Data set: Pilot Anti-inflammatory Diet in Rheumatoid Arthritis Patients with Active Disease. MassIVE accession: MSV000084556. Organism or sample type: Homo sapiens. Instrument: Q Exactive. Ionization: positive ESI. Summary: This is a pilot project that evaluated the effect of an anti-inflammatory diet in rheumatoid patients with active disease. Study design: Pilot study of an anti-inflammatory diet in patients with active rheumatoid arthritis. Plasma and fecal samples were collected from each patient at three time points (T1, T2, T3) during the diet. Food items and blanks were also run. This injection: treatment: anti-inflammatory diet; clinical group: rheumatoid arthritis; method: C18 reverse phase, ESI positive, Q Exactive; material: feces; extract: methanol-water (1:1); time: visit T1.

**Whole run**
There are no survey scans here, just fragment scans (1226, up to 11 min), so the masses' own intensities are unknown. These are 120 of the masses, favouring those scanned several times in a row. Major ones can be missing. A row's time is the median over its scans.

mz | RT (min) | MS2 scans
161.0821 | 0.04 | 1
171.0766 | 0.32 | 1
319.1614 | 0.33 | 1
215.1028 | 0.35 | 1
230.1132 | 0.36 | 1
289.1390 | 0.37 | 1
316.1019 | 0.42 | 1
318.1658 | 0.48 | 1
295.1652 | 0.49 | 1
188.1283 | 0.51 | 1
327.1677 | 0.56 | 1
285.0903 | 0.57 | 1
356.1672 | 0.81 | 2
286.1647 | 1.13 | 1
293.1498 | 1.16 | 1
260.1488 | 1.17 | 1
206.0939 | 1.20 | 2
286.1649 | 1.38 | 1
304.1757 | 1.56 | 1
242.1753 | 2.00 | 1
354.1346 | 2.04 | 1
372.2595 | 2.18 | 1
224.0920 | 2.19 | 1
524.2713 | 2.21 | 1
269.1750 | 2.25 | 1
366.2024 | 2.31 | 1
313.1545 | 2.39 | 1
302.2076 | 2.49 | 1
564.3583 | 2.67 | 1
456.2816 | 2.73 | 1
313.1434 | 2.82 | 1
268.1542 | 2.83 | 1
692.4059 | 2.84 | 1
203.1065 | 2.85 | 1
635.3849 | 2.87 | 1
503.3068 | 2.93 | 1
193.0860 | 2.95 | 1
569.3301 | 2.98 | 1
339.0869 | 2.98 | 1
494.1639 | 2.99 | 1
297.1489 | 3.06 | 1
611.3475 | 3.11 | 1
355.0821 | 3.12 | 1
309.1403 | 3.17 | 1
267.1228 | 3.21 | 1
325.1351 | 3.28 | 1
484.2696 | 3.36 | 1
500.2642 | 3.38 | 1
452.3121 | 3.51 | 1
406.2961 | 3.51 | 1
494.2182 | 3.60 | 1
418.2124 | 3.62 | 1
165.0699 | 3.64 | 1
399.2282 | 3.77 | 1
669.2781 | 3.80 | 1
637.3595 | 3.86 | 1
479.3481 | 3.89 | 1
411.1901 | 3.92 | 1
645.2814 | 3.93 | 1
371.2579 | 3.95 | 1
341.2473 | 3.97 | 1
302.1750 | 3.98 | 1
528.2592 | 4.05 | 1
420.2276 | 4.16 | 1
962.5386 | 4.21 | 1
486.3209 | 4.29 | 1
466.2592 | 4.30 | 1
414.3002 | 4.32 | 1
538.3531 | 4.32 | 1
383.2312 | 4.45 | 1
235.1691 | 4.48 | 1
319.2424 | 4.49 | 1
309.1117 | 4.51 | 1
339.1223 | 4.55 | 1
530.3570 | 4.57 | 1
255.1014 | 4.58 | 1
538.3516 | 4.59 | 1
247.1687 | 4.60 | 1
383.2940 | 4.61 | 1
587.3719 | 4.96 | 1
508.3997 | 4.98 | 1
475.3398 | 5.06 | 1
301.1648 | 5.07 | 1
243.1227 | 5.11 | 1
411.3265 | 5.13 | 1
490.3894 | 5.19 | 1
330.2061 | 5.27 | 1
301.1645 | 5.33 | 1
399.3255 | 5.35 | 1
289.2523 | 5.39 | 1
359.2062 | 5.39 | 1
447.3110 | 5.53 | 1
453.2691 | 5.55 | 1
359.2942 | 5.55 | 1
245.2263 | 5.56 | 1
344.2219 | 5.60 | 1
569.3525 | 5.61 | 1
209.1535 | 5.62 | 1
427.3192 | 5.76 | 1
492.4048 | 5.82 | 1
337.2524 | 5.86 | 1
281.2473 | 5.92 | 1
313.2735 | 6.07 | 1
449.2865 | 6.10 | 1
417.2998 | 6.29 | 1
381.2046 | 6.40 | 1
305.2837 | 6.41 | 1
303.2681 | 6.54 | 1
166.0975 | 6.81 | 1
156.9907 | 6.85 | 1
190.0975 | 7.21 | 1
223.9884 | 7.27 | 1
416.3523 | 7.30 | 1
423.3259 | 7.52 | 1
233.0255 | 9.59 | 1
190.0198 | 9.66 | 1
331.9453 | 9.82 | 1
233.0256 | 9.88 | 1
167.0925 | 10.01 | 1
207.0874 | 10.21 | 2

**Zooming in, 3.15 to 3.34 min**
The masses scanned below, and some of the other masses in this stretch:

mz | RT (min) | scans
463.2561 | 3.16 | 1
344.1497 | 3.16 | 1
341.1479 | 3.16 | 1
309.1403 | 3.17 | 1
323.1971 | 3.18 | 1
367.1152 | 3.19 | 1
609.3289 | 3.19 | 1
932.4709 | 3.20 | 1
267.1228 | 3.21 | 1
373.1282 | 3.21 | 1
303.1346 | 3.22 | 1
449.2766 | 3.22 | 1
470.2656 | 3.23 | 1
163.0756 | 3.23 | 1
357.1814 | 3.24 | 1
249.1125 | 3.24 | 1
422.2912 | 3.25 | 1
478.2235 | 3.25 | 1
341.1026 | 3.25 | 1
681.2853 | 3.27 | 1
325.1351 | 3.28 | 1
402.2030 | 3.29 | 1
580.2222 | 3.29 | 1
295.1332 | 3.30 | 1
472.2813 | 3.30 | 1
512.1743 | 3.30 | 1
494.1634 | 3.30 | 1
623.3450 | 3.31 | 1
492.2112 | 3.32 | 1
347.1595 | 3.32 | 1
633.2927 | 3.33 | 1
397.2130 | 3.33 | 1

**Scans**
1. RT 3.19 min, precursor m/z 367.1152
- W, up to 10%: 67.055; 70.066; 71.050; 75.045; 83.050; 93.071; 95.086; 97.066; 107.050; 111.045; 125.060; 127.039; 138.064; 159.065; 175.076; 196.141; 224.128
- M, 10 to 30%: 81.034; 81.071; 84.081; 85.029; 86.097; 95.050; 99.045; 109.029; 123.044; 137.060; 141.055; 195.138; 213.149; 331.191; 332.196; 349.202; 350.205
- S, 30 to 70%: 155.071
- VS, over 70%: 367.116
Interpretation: Fragments with one fitting formula: 155.071 C8H11O3+, 141.055 C7H9O3+, 137.060 C8H9O2+, 127.039 C6H7O3+, 125.060 C7H9O2+, 123.044 C7H7O2+, 111.045 C6H7O2+, 109.029 C6H5O2+, 99.045 C5H7O2+, 95.086 C7H11+, 95.050 C6H7O+, 86.097 C5H12N+, 85.029 C4H5O2+, 84.081 C5H10N+, 83.050 C5H7O+, 81.071 C6H9+, 81.034 C5H5O+, 75.045 C3H7O2+, 70.066 C4H8N+. No formula scored well. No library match.

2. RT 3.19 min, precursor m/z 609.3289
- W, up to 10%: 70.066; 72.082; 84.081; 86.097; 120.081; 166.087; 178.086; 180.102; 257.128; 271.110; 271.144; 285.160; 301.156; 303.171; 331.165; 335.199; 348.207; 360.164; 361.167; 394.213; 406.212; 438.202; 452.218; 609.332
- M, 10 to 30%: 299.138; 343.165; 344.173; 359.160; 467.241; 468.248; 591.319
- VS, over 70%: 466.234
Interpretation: C33H45N4O7+; most likely C33H44N4O7 as [M+H]+. No structure assigned.
Annotated peaks:
  70.066 C4H8N+
  86.097 C5H12N+
  180.102 C10H14NO2+
  301.156 C17H21N2O3+
  343.165 C19H23N2O4+
  344.173 C19H24N2O4+•
  348.207 C22H26N3O+
  359.160 C19H23N2O5+
  394.213 C23H28N3O3+
  438.202 C24H28N3O5+
  466.234 C26H32N3O5+
  467.241 C26H33N3O5+•
  591.319 C33H43N4O6+ loss of H2O
  609.332 C33H45N4O7+ precursor

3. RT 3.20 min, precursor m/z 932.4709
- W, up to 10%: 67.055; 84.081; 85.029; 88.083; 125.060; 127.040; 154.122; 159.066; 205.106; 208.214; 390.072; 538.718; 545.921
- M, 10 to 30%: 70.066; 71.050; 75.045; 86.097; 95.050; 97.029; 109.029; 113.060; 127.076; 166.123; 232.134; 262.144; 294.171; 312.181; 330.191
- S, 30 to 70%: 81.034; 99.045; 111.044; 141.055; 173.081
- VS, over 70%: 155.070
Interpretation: Fragments with one fitting formula: 173.081 C8H13O4+, 166.123 C10H16NO+, 155.070 C8H11O3+, 141.055 C7H9O3+, 127.076 C7H11O2+, 127.040 C6H7O3+, 125.060 C7H9O2+, 113.060 C6H9O2+, 111.044 C6H7O2+, 109.029 C6H5O2+, 99.045 C5H7O2+, 97.029 C5H5O2+, 95.050 C6H7O+, 86.097 C5H12N+, 85.029 C4H5O2+, 84.081 C5H10N+, 81.034 C5H5O+, 71.050 C4H7O+, 67.055 C5H7+. No formula scored well. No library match.

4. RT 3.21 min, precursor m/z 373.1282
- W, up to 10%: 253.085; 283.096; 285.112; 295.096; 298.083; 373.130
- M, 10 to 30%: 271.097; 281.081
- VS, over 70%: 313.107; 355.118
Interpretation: C20H21O7+; most likely C20H20O7 as [M+H]+. No structure assigned.
Annotated peaks:
  271.097 C16H15O4+
  281.081 C17H13O4+ loss of C3H8O3
  313.107 C18H17O5+ loss of C2H4O2
  355.118 C20H19O6+ loss of H2O
  373.130 C20H21O7+ precursor

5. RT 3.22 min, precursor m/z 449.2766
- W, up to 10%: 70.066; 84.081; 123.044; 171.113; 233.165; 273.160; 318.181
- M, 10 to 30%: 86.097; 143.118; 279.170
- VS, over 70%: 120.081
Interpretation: C23H37N4O5+; most likely C23H36N4O5 as [M+H]+. No structure assigned.
Annotated peaks:
  86.097 C5H12N+
  120.081 C8H10N+
  143.118 C7H15N2O+
  171.113 C8H15N2O2+
  273.160 C16H21N2O2+
  279.170 C15H23N2O3+

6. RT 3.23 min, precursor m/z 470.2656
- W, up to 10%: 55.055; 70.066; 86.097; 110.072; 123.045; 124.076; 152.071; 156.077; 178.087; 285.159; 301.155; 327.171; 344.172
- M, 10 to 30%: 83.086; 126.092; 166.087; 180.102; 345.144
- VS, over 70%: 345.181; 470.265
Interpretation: Tentative composition C26H36N3O5+. May be an in-source fragment.
Annotated peaks:
  83.086 C6H11+
  126.092 C7H12NO+
  166.087 C9H12NO2+
  178.087 C10H12NO2+
  180.102 C10H14NO2+
  285.159 C17H21N2O2+
  345.181 C19H25N2O4+
  470.265 C26H36N3O5+ precursor

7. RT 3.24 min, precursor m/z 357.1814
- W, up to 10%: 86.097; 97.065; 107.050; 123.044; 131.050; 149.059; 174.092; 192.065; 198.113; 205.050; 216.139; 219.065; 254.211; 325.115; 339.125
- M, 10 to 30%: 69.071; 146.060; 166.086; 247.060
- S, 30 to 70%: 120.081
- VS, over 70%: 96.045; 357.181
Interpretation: C20H25N2O4+; most likely C20H24N2O4 as [M+H]+. No structure assigned.
Annotated peaks:
  69.071 C5H9+
  96.045 C5H6NO+
  97.065 C6H9O+
  120.081 C8H10N+
  123.044 C7H7O2+
  146.060 C9H8NO+
  166.086 C9H12NO2+
  192.065 C10H10NO3+
  216.139 C14H18NO+
  357.181 C20H25N2O4+ precursor

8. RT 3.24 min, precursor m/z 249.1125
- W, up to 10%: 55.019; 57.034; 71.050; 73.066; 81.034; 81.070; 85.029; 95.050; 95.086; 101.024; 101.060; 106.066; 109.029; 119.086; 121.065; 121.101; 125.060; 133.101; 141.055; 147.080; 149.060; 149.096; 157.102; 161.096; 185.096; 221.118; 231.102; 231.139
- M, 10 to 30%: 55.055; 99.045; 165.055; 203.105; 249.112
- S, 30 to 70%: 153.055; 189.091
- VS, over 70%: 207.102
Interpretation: Ion formula C14H17O4+; adduct and structure open.
Annotated peaks:
  55.019 C3H3O+
  55.055 C4H7+
  71.050 C4H7O+
  73.066 C4H9O+
  81.034 C5H5O+
  95.050 C6H7O+
  95.086 C7H11+
  99.045 C5H7O2+
  101.024 C4H5O3+
  109.029 C6H5O2+
  121.065 C8H9O+
  133.101 C10H13+
  141.055 C7H9O3+
  147.080 C10H11O+
  149.096 C10H13O+
  153.055 C8H9O3+ loss of C6H8O
  157.102 C12H13+ loss of C2H4O4
  165.055 C9H9O3+ loss of C5H8O
  185.096 C13H13O+ loss of CH2O2 + H2O
  189.091 C12H13O2+ loss of C2H4O2
  207.102 C12H15O3+ loss of C2H2O
  221.118 C13H17O3+ loss of CO
  231.102 C14H15O3+ loss of H2O
  249.112 C14H17O4+ precursor

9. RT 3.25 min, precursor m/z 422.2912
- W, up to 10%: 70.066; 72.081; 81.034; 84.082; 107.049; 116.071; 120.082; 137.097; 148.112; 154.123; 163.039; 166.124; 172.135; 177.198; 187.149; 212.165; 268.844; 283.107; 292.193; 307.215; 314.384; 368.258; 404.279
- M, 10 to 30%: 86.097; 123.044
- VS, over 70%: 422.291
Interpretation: Tentative formulas, best first: C24H40NO5+ 0.78. Assuming C24H40NO5+: assigned product ions: 404.279 C24H38NO4+, 368.258 C24H34NO2+, 212.165 C12H22NO2+, 187.149 C14H19+, 166.124 C10H16NO+, 163.039 C9H7O3+, 154.123 C9H16NO+, 148.112 C10H14N+, 137.097 C9H13O+, 123.044 C7H7O2+, 120.082 C8H10N+, 116.071 C5H10NO2+, 107.049 C7H7O+, 86.097 C5H12N+, 84.082 C5H10N+, 81.034 C5H5O+, 72.081 C4H10N+, 70.066 C4H8N+. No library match.

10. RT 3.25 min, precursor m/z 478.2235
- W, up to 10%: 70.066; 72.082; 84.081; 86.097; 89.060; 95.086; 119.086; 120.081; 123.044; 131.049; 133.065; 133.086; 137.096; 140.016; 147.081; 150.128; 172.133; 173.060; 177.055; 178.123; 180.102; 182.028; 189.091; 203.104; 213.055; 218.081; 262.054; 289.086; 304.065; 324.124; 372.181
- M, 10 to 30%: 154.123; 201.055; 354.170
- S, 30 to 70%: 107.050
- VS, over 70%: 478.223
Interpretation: Fragments with one fitting formula: 172.133 C9H18NO2+, 154.123 C9H16NO+, 150.128 C10H16N+, 137.096 C9H13O+, 123.044 C7H7O2+, 107.050 C7H7O+, 95.086 C7H11+, 89.060 C4H9O2+, 86.097 C5H12N+. Tentative formulas, best first: C28H32NO6+ 0.10. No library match.

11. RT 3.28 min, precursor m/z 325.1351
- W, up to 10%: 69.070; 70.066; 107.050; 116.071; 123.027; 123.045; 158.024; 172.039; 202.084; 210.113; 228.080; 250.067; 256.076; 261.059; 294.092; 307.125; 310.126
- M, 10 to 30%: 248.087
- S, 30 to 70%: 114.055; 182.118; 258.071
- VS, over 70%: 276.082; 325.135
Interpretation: C19H18FN2O2+; most likely C19H17FN2O2 as [M+H]+. No structure assigned.
Ranked candidates for C19H17FN2O2 [M+H]+:
  0.43 CNCCCC1(c2ccc(F)cc2)OC(=O)c2cc(C#N)ccc21
  0.04 CNC(=O)CCC1(c2ccc(F)cc2)OCc2cc(C#N)ccc21
  0.53 not listed
Annotated peaks:
  69.070 C5H9+
  70.066 C4H8N+
  114.055 C5H8NO2+
  116.071 C5H10NO2+
  123.045 C7H7O2+
  172.039 C10H6NO2+
  248.087 C17H11FN+ loss of C2H7NO2
  250.067 C16H9FNO+ loss of C3H9NO
  258.071 C18H9FN+
  276.082 C18H11FNO+
  294.092 C18H13FNO2+ loss of CH5N
  307.125 C19H16FN2O+ loss of H2O
  325.135 C19H18FN2O2+ precursor

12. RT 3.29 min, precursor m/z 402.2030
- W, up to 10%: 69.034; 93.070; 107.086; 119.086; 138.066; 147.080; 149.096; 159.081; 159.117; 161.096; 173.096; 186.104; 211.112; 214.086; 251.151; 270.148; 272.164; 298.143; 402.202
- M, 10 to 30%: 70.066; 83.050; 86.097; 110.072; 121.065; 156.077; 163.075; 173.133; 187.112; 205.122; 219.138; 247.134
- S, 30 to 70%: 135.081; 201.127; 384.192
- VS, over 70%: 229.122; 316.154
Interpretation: Fragments with one fitting formula: 173.133 C13H17+, 159.117 C12H15+, 156.077 C6H10N3O2+, 135.081 C9H11O+, 121.065 C8H9O+, 119.086 C9H11+, 110.072 C5H8N3+, 107.086 C8H11+, 86.097 C5H12N+, 83.050 C5H7O+. Tentative formulas, best first: C21H28N3O5+ 0.42. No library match.

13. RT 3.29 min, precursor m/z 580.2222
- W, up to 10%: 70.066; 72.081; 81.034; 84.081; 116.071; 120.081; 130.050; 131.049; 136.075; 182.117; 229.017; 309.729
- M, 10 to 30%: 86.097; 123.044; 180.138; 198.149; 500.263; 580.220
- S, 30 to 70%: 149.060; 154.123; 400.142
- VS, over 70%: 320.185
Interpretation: Fragments with one fitting formula: 154.123 C9H16NO+, 123.044 C7H7O2+, 120.081 C8H10N+, 86.097 C5H12N+, 70.066 C4H8N+. Tentative formulas, best first: C28H40NO8P2+ 0.14. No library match.

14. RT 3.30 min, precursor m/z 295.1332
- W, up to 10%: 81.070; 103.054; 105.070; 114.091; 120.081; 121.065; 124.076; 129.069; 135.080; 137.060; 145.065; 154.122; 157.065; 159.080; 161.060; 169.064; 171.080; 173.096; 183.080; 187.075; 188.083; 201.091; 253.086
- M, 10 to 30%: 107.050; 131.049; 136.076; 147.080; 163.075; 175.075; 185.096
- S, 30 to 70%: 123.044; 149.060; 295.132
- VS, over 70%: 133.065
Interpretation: Ion formula C19H19O3+; adduct and structure open.
Annotated peaks:
  105.070 C8H9+
  107.050 C7H7O+
  123.044 C7H7O2+
  131.049 C9H7O+
  133.065 C9H9O+
  145.065 C10H9O+
  147.080 C10H11O+
  149.060 C9H9O2+
  157.065 C11H9O+
  159.080 C11H11O+
  161.060 C10H9O2+
  163.075 C10H11O2+
  173.096 C12H13O+
  175.075 C11H11O2+
  185.096 C13H13O+
  187.075 C12H11O2+
  201.091 C13H13O2+ loss of C6H6O
  295.132 C19H19O3+ precursor

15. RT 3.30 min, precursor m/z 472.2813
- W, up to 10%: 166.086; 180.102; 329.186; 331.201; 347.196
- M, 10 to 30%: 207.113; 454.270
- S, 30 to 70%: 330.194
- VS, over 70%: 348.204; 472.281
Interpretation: Tentative formulas, best first: C26H38N3O5+ 0.27. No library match.

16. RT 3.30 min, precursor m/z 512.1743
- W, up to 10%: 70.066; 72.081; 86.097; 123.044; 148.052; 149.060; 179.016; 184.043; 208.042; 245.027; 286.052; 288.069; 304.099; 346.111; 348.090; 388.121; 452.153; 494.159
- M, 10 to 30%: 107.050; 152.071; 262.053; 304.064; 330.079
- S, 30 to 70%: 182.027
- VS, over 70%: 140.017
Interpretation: Fragments with one fitting formula: 152.071 C8H10NO2+, 123.044 C7H7O2+, 107.050 C7H7O+. Tentative formulas, best first: C27H30NO7S+ 0.34. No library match.

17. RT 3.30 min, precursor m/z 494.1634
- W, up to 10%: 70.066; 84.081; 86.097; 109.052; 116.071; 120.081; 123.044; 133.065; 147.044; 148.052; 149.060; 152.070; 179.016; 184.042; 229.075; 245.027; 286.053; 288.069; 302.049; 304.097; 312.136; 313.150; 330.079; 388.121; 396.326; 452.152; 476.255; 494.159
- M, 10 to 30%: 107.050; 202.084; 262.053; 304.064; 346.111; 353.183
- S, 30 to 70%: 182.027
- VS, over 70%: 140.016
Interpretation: Tentative formulas, best first: C27H28NO6S+ 0.82. Assuming C27H28NO6S+: peaks explained: 452.152 C25H26NO5S+, 346.111 C18H20NO4S+, 330.079 C17H16NO4S+, 304.064 C15H14NO4S+, 288.069 C15H14NO3S+, 286.053 C15H12NO3S+, 262.053 C13H12NO3S+, 245.027 C13H9O3S+, 184.042 C8H10NO2S+, 182.027 C8H8NO2S+, 152.070 C8H10NO2+, 149.060 C9H9O2+, 140.016 C6H6NOS+, 123.044 C7H7O2+, 107.050 C7H7O+, 86.097 C5H12N+. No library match.

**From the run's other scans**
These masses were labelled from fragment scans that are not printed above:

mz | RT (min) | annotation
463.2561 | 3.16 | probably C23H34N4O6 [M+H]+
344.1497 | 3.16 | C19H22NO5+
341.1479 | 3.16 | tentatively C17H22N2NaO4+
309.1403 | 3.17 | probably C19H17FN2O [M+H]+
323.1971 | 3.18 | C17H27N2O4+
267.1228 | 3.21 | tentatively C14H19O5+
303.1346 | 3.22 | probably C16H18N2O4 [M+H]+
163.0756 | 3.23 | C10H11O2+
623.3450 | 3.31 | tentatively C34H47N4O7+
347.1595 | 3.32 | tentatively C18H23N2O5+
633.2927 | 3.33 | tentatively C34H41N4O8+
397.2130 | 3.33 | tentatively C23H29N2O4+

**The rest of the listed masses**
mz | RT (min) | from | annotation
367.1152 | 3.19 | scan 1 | unknown
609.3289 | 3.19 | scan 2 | probably C33H44N4O7 [M+H]+
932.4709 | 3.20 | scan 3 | unknown
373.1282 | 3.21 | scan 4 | probably C20H20O7 [M+H]+
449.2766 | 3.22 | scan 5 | probably C23H36N4O5 [M+H]+
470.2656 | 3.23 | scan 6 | tentatively C26H36N3O5+
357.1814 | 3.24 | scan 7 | probably C20H24N2O4 [M+H]+
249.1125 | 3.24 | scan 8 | C14H17O4+
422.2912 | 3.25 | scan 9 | unknown
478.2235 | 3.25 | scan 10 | unknown
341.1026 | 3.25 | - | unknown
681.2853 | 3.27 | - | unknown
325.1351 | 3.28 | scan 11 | probably C19H17FN2O2 [M+H]+
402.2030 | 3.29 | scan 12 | unknown
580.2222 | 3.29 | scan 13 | unknown
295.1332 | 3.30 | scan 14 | C19H19O3+
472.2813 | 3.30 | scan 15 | unknown
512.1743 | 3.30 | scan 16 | unknown
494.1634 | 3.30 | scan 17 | unknown
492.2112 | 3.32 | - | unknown